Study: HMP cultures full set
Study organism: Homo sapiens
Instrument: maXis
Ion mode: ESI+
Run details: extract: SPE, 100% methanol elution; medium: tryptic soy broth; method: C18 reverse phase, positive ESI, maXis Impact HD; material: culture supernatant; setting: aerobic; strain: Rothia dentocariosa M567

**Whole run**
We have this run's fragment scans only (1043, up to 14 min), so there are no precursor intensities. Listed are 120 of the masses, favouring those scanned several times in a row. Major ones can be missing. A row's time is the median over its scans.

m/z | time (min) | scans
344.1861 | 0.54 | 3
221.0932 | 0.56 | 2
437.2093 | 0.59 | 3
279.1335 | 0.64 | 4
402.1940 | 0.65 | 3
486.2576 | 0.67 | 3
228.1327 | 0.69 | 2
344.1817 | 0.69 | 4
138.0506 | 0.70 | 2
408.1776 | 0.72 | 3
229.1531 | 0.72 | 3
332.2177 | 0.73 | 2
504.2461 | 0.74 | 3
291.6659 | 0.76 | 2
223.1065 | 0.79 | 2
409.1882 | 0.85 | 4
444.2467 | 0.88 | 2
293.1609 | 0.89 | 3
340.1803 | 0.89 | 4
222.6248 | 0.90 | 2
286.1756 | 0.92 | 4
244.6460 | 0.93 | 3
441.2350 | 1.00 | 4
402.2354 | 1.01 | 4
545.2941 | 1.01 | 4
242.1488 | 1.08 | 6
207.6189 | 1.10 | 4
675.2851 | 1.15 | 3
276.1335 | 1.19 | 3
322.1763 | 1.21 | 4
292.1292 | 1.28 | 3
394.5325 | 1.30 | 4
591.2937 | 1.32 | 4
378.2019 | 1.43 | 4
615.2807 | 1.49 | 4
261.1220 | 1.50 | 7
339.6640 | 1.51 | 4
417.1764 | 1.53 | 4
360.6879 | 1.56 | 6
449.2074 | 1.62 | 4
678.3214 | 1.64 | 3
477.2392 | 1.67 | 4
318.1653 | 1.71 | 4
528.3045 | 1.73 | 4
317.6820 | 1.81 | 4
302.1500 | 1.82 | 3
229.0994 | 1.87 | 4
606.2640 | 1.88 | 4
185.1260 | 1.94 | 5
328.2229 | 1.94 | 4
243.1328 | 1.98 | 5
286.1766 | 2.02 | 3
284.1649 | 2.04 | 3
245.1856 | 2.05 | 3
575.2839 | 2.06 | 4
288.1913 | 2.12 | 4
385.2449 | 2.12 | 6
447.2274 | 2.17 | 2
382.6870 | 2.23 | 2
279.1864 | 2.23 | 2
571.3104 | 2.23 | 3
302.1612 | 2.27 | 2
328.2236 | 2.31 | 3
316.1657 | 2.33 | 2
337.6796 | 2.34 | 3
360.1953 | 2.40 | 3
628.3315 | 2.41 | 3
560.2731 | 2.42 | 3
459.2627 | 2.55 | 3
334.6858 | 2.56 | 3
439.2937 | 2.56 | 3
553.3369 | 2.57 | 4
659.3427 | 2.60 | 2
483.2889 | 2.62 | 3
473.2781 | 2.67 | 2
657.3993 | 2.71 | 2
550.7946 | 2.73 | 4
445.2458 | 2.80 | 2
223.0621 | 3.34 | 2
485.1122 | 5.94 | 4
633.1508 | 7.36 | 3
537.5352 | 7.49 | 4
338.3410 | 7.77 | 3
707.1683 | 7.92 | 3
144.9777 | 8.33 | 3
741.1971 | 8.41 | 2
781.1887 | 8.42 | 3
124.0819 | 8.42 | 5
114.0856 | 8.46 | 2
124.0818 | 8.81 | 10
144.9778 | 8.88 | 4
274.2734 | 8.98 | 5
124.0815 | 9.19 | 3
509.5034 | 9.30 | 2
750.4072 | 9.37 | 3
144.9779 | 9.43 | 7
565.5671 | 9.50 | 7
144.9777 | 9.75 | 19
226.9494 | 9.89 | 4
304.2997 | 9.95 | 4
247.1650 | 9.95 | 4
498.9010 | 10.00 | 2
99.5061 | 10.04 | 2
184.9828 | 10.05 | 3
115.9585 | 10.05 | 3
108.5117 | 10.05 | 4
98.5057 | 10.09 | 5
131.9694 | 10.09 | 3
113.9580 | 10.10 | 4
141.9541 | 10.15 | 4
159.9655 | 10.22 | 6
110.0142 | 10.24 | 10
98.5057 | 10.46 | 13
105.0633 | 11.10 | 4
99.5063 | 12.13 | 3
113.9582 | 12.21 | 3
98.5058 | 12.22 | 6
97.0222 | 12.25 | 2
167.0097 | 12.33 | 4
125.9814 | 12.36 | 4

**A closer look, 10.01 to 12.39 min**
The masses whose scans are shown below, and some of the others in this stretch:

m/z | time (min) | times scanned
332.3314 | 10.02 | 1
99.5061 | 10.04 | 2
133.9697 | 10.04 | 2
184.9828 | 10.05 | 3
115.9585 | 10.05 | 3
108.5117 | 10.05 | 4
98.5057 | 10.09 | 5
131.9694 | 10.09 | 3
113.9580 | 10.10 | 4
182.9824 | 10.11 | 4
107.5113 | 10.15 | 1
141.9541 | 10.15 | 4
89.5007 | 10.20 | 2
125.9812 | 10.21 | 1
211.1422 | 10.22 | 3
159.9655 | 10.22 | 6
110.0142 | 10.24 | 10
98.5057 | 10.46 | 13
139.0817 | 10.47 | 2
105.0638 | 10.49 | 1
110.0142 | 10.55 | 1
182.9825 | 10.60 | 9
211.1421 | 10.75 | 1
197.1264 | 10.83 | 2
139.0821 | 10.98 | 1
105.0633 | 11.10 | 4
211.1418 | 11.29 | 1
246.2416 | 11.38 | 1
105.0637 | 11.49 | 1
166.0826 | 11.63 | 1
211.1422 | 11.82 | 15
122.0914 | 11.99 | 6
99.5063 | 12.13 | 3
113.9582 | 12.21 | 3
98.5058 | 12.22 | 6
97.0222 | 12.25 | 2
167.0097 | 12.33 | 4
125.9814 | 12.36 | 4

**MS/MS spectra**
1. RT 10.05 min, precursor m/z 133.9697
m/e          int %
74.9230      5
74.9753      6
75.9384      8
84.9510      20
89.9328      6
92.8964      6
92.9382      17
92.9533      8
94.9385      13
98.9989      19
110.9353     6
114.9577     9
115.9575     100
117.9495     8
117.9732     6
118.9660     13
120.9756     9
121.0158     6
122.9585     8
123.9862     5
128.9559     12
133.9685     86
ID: Reads as inorganic or metal-containing ion. This scan alone may not settle the call. Confidence 0.78.

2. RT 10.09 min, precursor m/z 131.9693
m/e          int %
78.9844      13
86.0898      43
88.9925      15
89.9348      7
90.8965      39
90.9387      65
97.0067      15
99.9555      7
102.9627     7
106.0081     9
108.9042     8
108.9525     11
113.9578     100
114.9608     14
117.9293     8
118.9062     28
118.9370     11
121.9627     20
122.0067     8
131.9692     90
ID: Reads as inorganic or metal-containing ion. Confidence 0.80.

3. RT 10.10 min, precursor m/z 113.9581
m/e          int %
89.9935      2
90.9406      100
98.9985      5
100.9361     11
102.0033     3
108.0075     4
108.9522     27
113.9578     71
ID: Reads as inorganic or metal-containing ion. This scan alone may not settle the call. Confidence 0.75.

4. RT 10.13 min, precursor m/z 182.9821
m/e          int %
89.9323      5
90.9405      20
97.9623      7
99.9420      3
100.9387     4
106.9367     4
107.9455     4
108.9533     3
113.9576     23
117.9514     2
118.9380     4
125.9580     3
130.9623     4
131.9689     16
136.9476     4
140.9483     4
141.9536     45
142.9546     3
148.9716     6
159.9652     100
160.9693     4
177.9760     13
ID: Reads as inorganic or metal-containing ion. Confidence 0.80.

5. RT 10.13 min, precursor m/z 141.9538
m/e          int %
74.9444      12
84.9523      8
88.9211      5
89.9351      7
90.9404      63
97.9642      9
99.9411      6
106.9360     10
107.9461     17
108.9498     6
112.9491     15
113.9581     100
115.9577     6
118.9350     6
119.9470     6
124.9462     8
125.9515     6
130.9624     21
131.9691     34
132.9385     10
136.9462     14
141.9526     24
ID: Reads as inorganic or metal-containing ion. Confidence 0.80.

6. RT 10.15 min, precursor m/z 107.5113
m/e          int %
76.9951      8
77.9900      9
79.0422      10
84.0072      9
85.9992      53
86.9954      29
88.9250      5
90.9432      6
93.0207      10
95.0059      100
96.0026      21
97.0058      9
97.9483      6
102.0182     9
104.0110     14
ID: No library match. Formula: undetermined.

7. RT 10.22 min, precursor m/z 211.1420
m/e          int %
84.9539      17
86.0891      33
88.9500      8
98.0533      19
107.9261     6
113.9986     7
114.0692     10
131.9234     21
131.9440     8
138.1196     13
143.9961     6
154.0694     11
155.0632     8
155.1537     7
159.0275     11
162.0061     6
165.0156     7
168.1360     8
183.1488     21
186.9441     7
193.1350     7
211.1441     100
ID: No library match. Formula: undetermined. Neutral losses: HNCO to 168.1360.

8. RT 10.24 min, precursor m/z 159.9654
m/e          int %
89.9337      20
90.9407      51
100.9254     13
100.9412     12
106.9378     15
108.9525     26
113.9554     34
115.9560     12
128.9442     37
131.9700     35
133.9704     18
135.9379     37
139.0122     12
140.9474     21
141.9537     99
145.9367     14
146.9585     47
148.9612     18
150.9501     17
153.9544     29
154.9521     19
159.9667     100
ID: Reads as inorganic or metal-containing ion. This scan alone may not settle the call. Confidence 0.73.

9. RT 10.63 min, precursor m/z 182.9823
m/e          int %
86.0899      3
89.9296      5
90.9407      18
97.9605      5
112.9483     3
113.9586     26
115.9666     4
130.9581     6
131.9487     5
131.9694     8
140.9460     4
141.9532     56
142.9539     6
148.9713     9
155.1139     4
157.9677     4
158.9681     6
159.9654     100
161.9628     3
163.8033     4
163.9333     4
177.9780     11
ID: Reads as inorganic or metal-containing ion. Confidence 0.80.

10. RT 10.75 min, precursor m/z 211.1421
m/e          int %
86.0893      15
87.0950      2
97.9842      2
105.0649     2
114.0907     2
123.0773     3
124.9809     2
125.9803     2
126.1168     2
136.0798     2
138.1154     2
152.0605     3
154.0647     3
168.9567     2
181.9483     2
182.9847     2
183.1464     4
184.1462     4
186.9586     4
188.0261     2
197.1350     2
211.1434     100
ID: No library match. Formula: undetermined. Neutral losses: CO to 183.1464.

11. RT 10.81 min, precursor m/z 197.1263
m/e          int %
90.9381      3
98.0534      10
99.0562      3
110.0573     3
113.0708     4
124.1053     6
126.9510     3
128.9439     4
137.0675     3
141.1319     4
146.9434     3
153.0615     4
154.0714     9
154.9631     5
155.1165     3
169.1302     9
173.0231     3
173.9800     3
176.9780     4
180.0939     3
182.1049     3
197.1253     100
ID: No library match. Formula: undetermined. Neutral losses: CO to 169.1302, C2H2O to 155.1165.

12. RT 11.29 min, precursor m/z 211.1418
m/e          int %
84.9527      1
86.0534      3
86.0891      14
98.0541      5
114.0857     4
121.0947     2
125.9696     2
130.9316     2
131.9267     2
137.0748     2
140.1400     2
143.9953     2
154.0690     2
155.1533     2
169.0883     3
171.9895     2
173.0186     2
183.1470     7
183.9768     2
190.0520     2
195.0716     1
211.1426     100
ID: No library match. Formula: undetermined. Neutral losses: CO to 183.1470.

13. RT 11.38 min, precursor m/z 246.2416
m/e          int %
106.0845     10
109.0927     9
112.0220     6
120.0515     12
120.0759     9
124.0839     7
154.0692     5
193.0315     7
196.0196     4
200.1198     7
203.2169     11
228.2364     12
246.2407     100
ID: The ion is C14H32NO2+. This scan alone may not settle the call.

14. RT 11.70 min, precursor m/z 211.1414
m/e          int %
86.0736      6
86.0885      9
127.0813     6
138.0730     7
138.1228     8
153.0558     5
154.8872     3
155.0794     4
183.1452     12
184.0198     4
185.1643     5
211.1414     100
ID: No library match. Formula: undetermined. Neutral losses: CO to 183.1452, C4H8 to 155.0794.

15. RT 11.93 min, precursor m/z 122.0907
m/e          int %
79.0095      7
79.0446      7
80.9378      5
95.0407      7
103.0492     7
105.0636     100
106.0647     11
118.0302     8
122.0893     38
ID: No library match. Formula: undetermined. Neutral losses: NH3 to 105.0636.

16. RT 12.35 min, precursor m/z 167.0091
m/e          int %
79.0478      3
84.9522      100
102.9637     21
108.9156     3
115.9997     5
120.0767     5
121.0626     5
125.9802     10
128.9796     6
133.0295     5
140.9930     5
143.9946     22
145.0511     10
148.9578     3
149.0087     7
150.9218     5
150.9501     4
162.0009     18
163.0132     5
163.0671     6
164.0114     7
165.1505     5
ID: Reads as inorganic or metal-containing ion. Confidence 0.80.

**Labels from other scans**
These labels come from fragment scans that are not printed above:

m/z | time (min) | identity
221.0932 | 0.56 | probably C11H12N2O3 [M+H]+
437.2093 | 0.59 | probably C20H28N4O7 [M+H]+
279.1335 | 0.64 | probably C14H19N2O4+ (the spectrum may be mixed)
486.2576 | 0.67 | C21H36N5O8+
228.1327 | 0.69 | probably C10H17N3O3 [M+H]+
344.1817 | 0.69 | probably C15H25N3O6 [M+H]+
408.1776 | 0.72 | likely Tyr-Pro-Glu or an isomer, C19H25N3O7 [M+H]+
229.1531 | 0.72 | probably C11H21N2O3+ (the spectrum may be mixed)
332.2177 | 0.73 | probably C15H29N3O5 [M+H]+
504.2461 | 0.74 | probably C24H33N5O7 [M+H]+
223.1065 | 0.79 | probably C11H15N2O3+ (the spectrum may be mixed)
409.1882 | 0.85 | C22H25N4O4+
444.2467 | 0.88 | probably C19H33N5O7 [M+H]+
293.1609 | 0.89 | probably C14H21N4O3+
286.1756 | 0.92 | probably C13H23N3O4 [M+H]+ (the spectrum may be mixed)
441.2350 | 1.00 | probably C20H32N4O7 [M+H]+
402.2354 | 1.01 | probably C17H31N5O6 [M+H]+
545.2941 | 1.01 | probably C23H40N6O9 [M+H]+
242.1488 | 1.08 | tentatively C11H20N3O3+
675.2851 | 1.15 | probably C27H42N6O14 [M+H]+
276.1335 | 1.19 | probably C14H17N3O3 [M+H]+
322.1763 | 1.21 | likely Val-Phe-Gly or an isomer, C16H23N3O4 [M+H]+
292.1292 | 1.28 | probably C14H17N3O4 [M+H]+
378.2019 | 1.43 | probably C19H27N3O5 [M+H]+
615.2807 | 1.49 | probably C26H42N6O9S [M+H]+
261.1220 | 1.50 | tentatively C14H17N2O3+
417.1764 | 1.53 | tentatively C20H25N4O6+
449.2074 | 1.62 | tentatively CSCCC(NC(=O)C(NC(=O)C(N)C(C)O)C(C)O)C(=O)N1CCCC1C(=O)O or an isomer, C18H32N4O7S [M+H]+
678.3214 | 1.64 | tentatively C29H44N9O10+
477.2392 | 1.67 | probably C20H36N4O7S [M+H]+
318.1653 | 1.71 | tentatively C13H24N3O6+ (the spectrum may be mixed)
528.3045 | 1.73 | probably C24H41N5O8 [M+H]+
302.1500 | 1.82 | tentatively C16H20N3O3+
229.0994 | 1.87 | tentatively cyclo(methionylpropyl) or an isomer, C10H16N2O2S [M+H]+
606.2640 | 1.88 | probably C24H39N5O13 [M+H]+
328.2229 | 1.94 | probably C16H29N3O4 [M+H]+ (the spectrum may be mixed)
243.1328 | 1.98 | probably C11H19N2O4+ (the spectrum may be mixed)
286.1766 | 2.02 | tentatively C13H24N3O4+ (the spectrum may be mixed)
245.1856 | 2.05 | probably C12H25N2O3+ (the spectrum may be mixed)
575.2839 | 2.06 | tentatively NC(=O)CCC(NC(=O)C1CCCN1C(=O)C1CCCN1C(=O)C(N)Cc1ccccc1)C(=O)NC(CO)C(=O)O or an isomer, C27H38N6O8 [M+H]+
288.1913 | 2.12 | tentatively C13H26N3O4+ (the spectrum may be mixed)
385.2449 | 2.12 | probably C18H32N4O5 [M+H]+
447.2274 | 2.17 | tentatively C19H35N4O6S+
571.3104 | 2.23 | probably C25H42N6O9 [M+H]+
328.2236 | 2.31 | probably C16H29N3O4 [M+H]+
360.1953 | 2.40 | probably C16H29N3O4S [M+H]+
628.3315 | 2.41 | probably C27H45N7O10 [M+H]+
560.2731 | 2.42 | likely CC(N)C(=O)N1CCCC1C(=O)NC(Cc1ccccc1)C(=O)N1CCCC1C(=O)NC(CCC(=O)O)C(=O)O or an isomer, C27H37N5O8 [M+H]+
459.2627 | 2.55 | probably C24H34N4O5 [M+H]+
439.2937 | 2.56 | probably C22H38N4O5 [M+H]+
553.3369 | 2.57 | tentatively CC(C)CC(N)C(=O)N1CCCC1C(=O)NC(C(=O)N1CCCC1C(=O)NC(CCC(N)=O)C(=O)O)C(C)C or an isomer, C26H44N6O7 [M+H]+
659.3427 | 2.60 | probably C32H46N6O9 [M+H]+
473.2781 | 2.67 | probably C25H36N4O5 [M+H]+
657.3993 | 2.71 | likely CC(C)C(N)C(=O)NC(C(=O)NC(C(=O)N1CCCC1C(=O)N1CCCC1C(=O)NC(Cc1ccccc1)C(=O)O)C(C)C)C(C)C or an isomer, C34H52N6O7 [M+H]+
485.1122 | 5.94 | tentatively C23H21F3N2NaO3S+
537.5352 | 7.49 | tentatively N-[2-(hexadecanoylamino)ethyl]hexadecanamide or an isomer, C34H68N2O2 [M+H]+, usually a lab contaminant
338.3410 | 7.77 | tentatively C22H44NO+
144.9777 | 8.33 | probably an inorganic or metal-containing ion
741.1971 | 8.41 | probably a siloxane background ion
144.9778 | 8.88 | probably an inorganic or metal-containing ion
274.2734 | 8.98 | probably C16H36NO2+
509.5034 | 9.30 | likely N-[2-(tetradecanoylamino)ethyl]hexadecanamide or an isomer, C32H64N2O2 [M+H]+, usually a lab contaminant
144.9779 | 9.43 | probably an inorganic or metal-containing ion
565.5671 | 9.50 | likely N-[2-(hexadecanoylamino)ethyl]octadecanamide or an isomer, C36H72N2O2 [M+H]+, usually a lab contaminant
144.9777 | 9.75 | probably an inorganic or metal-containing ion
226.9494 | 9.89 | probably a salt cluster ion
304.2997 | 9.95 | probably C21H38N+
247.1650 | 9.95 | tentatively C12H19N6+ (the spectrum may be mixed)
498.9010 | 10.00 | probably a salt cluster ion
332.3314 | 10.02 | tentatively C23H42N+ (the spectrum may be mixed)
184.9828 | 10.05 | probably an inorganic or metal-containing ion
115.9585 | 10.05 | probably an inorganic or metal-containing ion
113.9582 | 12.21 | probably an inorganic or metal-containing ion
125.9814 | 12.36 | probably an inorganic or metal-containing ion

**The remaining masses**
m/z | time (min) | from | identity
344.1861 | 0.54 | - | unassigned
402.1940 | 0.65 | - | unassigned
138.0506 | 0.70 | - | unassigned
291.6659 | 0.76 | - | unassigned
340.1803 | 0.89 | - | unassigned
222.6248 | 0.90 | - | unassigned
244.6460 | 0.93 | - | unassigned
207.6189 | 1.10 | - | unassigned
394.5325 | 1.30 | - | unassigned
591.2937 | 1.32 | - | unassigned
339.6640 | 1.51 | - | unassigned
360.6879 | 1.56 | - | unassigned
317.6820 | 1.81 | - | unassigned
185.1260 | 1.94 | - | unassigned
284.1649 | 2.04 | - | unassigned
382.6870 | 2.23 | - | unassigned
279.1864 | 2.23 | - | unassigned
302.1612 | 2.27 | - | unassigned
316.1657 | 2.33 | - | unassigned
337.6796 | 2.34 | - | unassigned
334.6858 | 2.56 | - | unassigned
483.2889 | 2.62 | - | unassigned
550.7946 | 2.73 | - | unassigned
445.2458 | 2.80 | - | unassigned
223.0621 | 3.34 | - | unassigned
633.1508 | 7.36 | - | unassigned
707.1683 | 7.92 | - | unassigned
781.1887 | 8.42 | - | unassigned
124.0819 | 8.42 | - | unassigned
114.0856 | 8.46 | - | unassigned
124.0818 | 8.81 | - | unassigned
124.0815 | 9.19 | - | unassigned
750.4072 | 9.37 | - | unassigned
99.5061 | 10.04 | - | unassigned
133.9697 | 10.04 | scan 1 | probably an inorganic or metal-containing ion
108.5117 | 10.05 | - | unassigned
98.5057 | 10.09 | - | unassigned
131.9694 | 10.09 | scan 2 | probably an inorganic or metal-containing ion
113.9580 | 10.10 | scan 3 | probably an inorganic or metal-containing ion
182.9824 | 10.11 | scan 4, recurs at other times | probably an inorganic or metal-containing ion (perhaps background, or a peak's tail)
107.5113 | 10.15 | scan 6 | unassigned
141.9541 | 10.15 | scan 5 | probably an inorganic or metal-containing ion
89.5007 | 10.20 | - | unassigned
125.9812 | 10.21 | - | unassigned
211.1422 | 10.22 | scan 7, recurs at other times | unassigned (perhaps background, or a peak's tail)
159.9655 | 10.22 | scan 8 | probably an inorganic or metal-containing ion
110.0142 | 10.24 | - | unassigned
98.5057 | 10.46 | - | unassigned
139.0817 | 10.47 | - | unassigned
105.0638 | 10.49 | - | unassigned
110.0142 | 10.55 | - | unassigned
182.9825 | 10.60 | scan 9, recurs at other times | probably an inorganic or metal-containing ion (perhaps background, or a peak's tail)
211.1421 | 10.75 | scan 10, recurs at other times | unassigned (perhaps background, or a peak's tail)
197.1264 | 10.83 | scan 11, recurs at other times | unassigned (perhaps background, or a peak's tail)
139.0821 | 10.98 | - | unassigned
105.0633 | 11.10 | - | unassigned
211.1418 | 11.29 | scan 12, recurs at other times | unassigned (perhaps background, or a peak's tail)
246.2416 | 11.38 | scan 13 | probably C14H32NO2+
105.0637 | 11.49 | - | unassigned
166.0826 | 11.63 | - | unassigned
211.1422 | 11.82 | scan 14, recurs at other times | unassigned (perhaps background, or a peak's tail)
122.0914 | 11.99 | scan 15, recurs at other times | unassigned (perhaps background, or a peak's tail)
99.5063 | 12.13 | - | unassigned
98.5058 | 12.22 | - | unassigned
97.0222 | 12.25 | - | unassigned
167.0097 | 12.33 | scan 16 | probably an inorganic or metal-containing ion